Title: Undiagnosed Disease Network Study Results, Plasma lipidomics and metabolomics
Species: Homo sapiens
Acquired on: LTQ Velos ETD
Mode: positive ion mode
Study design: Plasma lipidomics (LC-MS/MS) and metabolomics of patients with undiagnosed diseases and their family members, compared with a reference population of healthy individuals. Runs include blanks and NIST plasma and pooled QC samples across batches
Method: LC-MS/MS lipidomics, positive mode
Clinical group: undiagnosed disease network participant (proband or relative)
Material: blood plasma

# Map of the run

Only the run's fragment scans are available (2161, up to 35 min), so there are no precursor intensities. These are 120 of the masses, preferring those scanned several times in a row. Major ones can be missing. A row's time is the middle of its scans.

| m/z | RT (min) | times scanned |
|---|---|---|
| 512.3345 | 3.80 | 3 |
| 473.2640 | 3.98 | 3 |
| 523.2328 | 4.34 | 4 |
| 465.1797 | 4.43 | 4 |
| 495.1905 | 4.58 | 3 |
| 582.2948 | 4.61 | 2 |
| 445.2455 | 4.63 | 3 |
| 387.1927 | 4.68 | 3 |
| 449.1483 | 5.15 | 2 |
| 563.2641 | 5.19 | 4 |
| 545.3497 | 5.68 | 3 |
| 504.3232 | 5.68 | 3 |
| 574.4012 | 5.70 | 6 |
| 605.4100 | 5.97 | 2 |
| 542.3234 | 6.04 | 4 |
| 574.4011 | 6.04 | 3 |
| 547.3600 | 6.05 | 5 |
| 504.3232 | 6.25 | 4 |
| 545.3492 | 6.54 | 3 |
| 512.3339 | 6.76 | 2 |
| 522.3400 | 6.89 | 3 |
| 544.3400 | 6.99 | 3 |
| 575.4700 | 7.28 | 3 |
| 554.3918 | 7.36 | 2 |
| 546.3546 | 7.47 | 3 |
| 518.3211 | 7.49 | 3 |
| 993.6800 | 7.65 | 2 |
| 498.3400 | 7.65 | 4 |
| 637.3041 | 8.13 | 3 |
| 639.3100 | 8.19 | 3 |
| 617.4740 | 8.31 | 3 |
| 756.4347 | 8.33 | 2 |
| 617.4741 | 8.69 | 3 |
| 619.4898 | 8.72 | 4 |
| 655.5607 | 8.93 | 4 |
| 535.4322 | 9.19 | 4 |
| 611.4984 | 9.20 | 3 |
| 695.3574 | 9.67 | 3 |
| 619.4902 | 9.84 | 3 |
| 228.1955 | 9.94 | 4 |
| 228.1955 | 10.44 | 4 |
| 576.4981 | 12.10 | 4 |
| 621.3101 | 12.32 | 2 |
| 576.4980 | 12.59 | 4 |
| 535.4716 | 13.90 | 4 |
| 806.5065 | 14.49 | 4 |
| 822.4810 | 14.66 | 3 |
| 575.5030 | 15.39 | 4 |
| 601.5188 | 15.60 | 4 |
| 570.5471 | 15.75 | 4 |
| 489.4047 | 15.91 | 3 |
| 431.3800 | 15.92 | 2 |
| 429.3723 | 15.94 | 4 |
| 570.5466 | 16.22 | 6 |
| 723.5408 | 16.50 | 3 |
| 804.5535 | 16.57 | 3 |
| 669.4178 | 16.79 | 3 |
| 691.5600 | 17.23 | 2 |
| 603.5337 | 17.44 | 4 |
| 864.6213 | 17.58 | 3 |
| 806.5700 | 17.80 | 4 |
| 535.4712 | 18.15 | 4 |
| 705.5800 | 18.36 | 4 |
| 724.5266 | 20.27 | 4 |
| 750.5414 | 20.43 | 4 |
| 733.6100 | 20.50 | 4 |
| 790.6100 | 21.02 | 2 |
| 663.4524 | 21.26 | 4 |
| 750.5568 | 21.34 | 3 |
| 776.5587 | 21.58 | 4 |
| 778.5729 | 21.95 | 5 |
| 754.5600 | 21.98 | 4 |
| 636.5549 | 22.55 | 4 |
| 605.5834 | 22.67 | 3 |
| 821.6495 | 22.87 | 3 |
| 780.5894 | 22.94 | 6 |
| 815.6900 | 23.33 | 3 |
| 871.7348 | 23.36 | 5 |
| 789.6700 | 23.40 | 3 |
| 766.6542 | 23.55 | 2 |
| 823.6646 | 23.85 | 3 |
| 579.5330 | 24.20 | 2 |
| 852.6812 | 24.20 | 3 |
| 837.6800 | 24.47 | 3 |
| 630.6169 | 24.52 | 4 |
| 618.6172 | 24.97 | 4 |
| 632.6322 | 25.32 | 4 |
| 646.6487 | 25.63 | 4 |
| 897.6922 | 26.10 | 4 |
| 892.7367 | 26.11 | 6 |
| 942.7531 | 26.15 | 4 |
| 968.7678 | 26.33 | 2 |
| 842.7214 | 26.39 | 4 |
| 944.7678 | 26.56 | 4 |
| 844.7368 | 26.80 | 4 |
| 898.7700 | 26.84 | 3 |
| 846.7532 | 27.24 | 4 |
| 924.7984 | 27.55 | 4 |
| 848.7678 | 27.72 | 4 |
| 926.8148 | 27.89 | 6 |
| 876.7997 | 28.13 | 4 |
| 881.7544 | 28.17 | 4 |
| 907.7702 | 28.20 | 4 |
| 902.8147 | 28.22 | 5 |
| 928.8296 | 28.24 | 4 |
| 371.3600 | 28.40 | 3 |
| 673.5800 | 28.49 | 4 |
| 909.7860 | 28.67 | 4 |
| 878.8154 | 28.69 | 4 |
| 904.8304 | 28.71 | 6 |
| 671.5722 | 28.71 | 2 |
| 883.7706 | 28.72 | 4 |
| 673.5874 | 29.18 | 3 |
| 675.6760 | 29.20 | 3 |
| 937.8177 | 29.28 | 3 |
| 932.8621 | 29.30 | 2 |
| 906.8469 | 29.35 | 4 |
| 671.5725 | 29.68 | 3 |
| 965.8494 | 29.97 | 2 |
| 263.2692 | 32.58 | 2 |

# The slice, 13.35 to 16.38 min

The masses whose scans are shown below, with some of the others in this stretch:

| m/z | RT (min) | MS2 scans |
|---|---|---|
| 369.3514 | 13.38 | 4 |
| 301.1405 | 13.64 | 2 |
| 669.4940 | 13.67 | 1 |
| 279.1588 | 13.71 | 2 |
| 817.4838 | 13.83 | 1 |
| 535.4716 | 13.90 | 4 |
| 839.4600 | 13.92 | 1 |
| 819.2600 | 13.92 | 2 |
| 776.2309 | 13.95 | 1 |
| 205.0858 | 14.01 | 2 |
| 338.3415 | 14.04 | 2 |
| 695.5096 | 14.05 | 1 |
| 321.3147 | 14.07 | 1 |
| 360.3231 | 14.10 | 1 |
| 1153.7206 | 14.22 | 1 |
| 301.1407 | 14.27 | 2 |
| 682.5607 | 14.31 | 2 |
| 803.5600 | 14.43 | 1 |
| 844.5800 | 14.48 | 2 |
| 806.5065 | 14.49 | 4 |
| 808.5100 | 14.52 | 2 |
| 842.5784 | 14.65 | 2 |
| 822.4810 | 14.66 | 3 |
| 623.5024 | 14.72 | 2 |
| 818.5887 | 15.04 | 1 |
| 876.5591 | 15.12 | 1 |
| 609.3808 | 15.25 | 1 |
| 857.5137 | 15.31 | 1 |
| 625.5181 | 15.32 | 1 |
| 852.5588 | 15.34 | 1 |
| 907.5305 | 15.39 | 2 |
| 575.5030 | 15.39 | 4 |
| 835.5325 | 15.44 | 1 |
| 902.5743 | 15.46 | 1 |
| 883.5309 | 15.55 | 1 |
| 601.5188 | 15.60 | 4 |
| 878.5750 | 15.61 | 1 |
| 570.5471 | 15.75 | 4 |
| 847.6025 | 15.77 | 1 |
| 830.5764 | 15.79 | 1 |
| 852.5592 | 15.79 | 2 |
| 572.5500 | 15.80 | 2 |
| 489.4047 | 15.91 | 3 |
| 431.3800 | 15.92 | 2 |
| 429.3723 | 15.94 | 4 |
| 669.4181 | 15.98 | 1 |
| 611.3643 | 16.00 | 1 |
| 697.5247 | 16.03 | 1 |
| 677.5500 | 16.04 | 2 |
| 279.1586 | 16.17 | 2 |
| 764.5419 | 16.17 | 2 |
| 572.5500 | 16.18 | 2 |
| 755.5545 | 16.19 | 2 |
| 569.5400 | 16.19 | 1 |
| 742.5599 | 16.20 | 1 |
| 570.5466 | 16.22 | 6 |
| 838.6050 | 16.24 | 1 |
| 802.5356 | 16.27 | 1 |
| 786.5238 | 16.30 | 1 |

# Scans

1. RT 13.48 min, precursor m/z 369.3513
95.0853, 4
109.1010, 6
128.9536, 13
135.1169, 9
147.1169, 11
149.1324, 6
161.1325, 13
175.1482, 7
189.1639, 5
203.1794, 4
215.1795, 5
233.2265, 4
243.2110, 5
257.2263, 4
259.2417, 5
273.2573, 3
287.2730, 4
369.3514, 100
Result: Tentatively Cholesterol, CC(C)CCCC(C)C1CCC2C3CC=C4CC(O)CCC4(C)C3CCC12C (C27H46O, [M+H-H2O]+). (p = 0.61). Likely class: Steroids and steroid derivatives.
Annotated peaks: 95.0853 C7H11+ | 109.1010 C8H13+ | 135.1169 C10H15+ | 147.1169 C11H15+ | 149.1324 C11H17+ | 161.1325 C12H17+ | 175.1482 C13H19+ (loss of C14H26) | 189.1639 C14H21+ (loss of C13H24) | 203.1794 C15H23+ (loss of C12H22) | 215.1795 C16H23+ (loss of C11H22) | 233.2265 C17H29+ (loss of C10H16) | 243.2110 C18H27+ (loss of C9H18) | 257.2263 C19H29+ (loss of C8H16) | 259.2417 C19H31+ (loss of C8H14) | 273.2573 C20H33+ (loss of C7H12) | 287.2730 C21H35+ (loss of C6H10) | 369.3514 precursor
Possible structures for C27H46O [M+H-H2O]+ (probability): Cholesterol, CC(C)CCCC(C)C1CCC2C3CC=C4CC(O)CCC4(C)C3CCC12C 0.61 | not listed 0.39

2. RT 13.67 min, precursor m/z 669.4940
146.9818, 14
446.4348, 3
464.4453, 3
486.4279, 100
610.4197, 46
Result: Tentatively the lipid SM 30:1;O2 (C35H71N2O6P, [M+Na]+). (p = 0.54).
Annotated peaks: 146.9818 C2H5NaO4P+ | 486.4279 C30H57NNaO2+ (loss of C5H14NO4P) | 610.4197 C32H62NNaO6P+ (loss of C3H9N)

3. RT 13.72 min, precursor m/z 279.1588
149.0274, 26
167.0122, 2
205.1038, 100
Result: Composition C16H23O4+; not identified further. This scan alone may not settle the call. Some main peaks are unassigned, so the spectrum may be mixed.

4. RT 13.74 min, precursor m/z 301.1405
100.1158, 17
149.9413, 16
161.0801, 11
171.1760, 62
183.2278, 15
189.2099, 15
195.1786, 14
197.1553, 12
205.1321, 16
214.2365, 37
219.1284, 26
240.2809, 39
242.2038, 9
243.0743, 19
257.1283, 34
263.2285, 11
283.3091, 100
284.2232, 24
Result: Ion formula probably C16H22NaO4+. Another ion of the same compound would help confirm this. Some main peaks are unassigned, so the spectrum may be mixed.

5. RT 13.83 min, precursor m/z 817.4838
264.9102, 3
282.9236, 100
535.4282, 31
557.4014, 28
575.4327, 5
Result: Ion formula probably C40H75NaO13P+. This scan alone may not settle the call. Some main peaks are unassigned, so the spectrum may be mixed.

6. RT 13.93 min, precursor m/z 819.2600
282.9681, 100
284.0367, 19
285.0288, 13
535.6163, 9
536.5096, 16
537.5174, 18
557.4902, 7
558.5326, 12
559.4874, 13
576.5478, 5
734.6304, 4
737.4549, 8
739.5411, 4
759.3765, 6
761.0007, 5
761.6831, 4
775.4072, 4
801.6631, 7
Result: Ion formula probably C44H44NaO14+.

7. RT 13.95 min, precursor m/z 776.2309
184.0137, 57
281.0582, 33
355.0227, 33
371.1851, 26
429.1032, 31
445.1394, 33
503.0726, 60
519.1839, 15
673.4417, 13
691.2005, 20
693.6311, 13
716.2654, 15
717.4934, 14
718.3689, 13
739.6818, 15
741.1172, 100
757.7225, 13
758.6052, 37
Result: Likely siloxane background ion. This scan alone may not settle the call. (p = 0.93)

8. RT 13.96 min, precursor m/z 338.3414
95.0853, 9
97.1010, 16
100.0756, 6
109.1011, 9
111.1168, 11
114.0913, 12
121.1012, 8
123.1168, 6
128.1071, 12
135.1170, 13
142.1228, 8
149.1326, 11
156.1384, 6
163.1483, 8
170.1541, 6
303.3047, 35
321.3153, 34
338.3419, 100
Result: Lipid FA 22:1 amide (C22H43NO, [M+H]+), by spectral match. Belongs to fatty acid amide.
Annotated peaks: 97.1010 C7H13+ | 109.1011 C8H13+ | 111.1168 C8H15+ | 114.0913 C6H12NO+ | 121.1012 C9H13+ | 123.1168 C9H15+ | 128.1071 C7H14NO+ | 135.1170 C10H15+ | 142.1228 C8H16NO+ (loss of C14H28) | 149.1326 C11H17+ | 156.1384 C9H18NO+ (loss of C13H26) | 163.1483 C12H19+ | 170.1541 C10H20NO+ (loss of C12H24) | 303.3047 C22H39+ (loss of H2O + NH3) | 321.3153 C22H41O+ (loss of NH3) | 338.3419 precursor

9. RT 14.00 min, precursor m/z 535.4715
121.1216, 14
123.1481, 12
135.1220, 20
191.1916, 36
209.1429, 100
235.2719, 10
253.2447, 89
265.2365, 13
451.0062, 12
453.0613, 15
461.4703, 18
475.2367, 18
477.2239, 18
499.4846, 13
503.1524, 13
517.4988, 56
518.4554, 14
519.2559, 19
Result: Composition C34H63O4+; not identified further. This scan alone may not settle the call. Some main peaks are unassigned, so the spectrum may be mixed.

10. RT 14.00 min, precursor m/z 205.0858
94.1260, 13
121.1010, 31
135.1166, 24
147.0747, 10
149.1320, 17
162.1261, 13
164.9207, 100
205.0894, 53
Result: Ion formula probably C12H13O3+. This scan alone may not settle the call.

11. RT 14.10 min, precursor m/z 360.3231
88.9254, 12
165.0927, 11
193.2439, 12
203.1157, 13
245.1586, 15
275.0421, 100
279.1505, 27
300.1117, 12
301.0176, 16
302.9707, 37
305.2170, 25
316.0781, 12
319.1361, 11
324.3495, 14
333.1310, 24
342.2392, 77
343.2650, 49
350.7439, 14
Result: Comes out with scan 8, and the two masses fit one molecule, C22H43NO, as [M+H]+ there and [M+Na]+ here. That would make the ion C22H43NNaO+.

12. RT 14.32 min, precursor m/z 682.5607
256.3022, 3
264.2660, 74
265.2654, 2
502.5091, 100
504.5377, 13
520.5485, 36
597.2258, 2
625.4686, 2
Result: Likely inorganic or metal-containing ion. (p = 0.80)

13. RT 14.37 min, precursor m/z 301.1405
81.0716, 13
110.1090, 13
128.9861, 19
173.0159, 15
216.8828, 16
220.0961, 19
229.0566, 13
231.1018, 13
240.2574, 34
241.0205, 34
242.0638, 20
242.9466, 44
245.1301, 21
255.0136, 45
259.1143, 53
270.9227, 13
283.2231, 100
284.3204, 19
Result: Ion formula probably C16H22NaO4+. This scan alone may not settle the call. Some main peaks are unassigned, so the spectrum may be mixed.

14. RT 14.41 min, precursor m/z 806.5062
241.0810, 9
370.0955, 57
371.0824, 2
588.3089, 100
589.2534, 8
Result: C48H69N3NaO6+; most likely C48H69N3O6 as [M+Na]+. No structure assigned. (p = 0.75). Likely class: Benzene and substituted derivatives. This scan alone may not settle the call.
Annotated peaks: 241.0810 C10H13N2O5+

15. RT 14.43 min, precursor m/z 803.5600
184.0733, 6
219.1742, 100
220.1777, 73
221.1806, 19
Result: Ion formula probably C48H73N4O6+. What was isolated is the M+2 isotope of that ion. (p = 0.51)

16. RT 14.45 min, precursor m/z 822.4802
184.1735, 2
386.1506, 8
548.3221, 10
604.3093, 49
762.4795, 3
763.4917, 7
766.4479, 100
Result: Ion formula probably C48H69KN3O6+. Another ion of the same compound would help confirm this.

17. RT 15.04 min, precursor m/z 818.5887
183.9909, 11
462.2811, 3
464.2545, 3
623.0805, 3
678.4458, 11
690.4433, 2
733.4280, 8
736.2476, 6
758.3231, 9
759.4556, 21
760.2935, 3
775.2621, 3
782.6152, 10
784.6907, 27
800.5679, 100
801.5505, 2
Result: Ion formula probably C44H85NO10P+. This scan alone may not settle the call.

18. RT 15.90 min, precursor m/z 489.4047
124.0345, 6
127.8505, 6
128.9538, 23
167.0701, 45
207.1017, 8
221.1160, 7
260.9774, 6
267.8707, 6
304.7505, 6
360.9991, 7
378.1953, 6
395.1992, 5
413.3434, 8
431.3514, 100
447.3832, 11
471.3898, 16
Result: Ranked ion formulas (unconfirmed): C30H53N2O3+, score 0.28. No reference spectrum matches.

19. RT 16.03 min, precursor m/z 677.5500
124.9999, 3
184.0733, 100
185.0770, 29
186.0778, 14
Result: Likely inorganic or metal-containing ion. This scan alone may not settle the call. (p = 0.78)

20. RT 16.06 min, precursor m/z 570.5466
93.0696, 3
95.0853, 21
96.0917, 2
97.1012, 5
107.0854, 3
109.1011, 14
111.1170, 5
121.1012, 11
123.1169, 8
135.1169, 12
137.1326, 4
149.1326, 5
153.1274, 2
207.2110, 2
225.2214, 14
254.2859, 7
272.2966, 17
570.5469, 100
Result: Low-mass fragments fit 153.1274 C10H17O+, 149.1326 C11H17+, 137.1326 C10H17+, 135.1169 C10H15+, 123.1169 C9H15+, 121.1012 C9H13+, 111.1170 C8H15+, 109.1011 C8H13+, 107.0854 C8H11+, 97.1012 C7H13+, 95.0853 C7H11+, 93.0696 C7H9+. No formula scored well. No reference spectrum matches.

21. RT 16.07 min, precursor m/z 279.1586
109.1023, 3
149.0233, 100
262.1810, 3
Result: [M+H]+ of C16H22O4; a weak lead is Dibutyl phthalate, CCCCOC(=O)c1ccccc1C(=O)OCCCC or something close to it. (p = 0.52). Likely class: Benzene and substituted derivatives.
Annotated peaks: 149.0233 C8H5O3+ (loss of C8H18O)

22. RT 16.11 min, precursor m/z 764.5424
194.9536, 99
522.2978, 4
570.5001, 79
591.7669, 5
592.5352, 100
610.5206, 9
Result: Likely the lipid PS 34:0 (C40H78NO10P, [M+H]+). (p = 0.71).
Annotated peaks: 570.5001 C34H69NO3P+ (loss of C6H10O7)

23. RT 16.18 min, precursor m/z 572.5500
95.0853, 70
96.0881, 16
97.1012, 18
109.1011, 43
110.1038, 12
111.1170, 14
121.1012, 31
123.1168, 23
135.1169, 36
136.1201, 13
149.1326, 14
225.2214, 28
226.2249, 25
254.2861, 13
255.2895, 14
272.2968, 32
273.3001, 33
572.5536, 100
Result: Low-mass fragments fit 149.1326 C11H17+, 135.1169 C10H15+, 123.1168 C9H15+, 121.1012 C9H13+, 111.1170 C8H15+, 109.1011 C8H13+, 97.1012 C7H13+, 95.0853 C7H11+. No formula scored well. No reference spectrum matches.

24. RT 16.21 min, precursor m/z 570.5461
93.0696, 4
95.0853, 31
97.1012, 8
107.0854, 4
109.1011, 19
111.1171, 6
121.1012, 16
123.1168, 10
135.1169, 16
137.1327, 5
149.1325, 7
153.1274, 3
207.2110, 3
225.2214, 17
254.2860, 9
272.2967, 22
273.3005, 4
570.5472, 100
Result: Low-mass fragments fit 153.1274 C10H17O+, 149.1325 C11H17+, 137.1327 C10H17+, 135.1169 C10H15+, 123.1168 C9H15+, 121.1012 C9H13+, 111.1171 C8H15+, 109.1011 C8H13+, 107.0854 C8H11+, 97.1012 C7H13+, 95.0853 C7H11+, 93.0696 C7H9+. No formula scored well. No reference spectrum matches.

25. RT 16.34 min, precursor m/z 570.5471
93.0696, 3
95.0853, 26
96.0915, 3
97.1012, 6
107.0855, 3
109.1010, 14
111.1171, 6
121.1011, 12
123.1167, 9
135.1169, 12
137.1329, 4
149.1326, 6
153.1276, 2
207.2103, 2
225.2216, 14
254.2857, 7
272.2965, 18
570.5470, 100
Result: Low-mass fragments fit 153.1276 C10H17O+, 149.1326 C11H17+, 137.1329 C10H17+, 135.1169 C10H15+, 123.1167 C9H15+, 121.1011 C9H13+, 111.1171 C8H15+, 109.1010 C8H13+, 107.0855 C8H11+, 97.1012 C7H13+, 95.0853 C7H11+, 93.0696 C7H9+. No formula scored well. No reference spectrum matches.

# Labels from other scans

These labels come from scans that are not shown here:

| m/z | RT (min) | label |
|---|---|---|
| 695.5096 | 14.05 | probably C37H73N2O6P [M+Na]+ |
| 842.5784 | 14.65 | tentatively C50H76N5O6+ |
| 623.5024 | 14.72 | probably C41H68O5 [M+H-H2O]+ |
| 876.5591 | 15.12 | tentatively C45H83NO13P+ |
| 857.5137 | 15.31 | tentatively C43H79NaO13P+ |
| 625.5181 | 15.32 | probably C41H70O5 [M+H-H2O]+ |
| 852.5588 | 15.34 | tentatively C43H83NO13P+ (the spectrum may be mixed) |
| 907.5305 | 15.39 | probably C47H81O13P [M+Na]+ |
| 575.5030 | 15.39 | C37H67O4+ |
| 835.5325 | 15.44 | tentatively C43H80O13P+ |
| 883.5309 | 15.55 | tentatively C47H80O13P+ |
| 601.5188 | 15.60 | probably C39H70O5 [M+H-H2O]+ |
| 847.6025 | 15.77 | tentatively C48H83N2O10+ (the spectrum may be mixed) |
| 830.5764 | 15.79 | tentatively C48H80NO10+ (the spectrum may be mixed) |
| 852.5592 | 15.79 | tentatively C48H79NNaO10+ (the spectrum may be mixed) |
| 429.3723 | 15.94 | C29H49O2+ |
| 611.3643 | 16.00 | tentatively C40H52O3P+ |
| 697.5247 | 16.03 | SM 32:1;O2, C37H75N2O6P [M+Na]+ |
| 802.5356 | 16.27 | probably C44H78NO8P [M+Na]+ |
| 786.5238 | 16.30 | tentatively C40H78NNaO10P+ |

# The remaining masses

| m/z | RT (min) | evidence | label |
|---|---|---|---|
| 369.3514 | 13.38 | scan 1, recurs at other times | tentatively Cholesterol, C27H46O [M+H-H2O]+ (perhaps background, or a peak's tail) |
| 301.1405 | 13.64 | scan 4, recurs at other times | tentatively C16H22NaO4+ (the spectrum may be mixed) (perhaps background, or a peak's tail) |
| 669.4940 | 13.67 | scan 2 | tentatively SM 30:1;O2, C35H71N2O6P [M+Na]+ |
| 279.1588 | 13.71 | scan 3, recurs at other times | probably C16H23O4+ (the spectrum may be mixed) (perhaps background, or a peak's tail) |
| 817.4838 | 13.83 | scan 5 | tentatively C40H75NaO13P+ (the spectrum may be mixed) |
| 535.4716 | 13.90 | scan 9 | probably C34H63O4+ (the spectrum may be mixed) |
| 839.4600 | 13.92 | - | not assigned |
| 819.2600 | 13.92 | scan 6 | tentatively C44H44NaO14+ |
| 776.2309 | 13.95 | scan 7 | probably a siloxane background ion |
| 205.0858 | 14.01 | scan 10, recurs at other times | tentatively C12H13O3+ (perhaps background, or a peak's tail) |
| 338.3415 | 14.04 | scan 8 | putatively FA 22:1 amide, C22H43NO [M+H]+, usually a lab contaminant |
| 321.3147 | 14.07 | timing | probably [M+H-NH3]+ of the molecule that gives 338.3415 (putatively FA 22:1 amide), usually a lab contaminant |
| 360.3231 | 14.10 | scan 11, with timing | probably [M+Na]+ of the molecule that gives 338.3415 (putatively FA 22:1 amide), usually a lab contaminant |
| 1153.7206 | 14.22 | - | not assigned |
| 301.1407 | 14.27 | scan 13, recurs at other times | tentatively C16H22NaO4+ (the spectrum may be mixed) (perhaps background, or a peak's tail) |
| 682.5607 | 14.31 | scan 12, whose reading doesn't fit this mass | not assigned |
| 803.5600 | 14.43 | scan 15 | perhaps an isotope peak of C48H73N4O6+ |
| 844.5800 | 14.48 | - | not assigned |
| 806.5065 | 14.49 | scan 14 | probably C48H69N3O6 [M+Na]+ |
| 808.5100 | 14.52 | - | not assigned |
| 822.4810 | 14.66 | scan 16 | tentatively C48H69KN3O6+ |
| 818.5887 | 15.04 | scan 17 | tentatively C44H85NO10P+ |
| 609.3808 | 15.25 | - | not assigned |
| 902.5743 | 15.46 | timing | probably [M+NH4]+ of the molecule that gives 907.5305 (C47H81O13P) |
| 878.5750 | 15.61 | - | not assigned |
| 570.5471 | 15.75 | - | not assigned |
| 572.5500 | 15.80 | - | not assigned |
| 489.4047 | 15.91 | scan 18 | not assigned |
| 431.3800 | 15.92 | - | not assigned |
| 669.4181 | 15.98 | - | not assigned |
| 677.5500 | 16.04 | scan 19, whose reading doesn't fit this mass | not assigned |
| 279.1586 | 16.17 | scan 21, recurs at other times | tentatively Dibutyl phthalate or an isomer, C16H22O4 [M+H]+, usually a lab contaminant (perhaps background, or a peak's tail) |
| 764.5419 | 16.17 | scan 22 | likely PS 34:0, C40H78NO10P [M+H]+ |
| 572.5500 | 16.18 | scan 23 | not assigned |
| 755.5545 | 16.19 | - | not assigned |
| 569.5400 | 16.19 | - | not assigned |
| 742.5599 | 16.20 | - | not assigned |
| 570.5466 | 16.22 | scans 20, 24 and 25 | not assigned |
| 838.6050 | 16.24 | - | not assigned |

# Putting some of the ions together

- At 14.04 min, 3 masses probably come from one molecule, putatively FA 22:1 amide (C22H43NO), usually a lab contaminant: 338.3415 [M+H]+, 360.3231 [M+Na]+ and 321.3147 [M+H-NH3]+.
- At 15.39 min, 2 masses probably come from one molecule, C47H81O13P: 907.5305 [M+Na]+ and 902.5743 [M+NH4]+.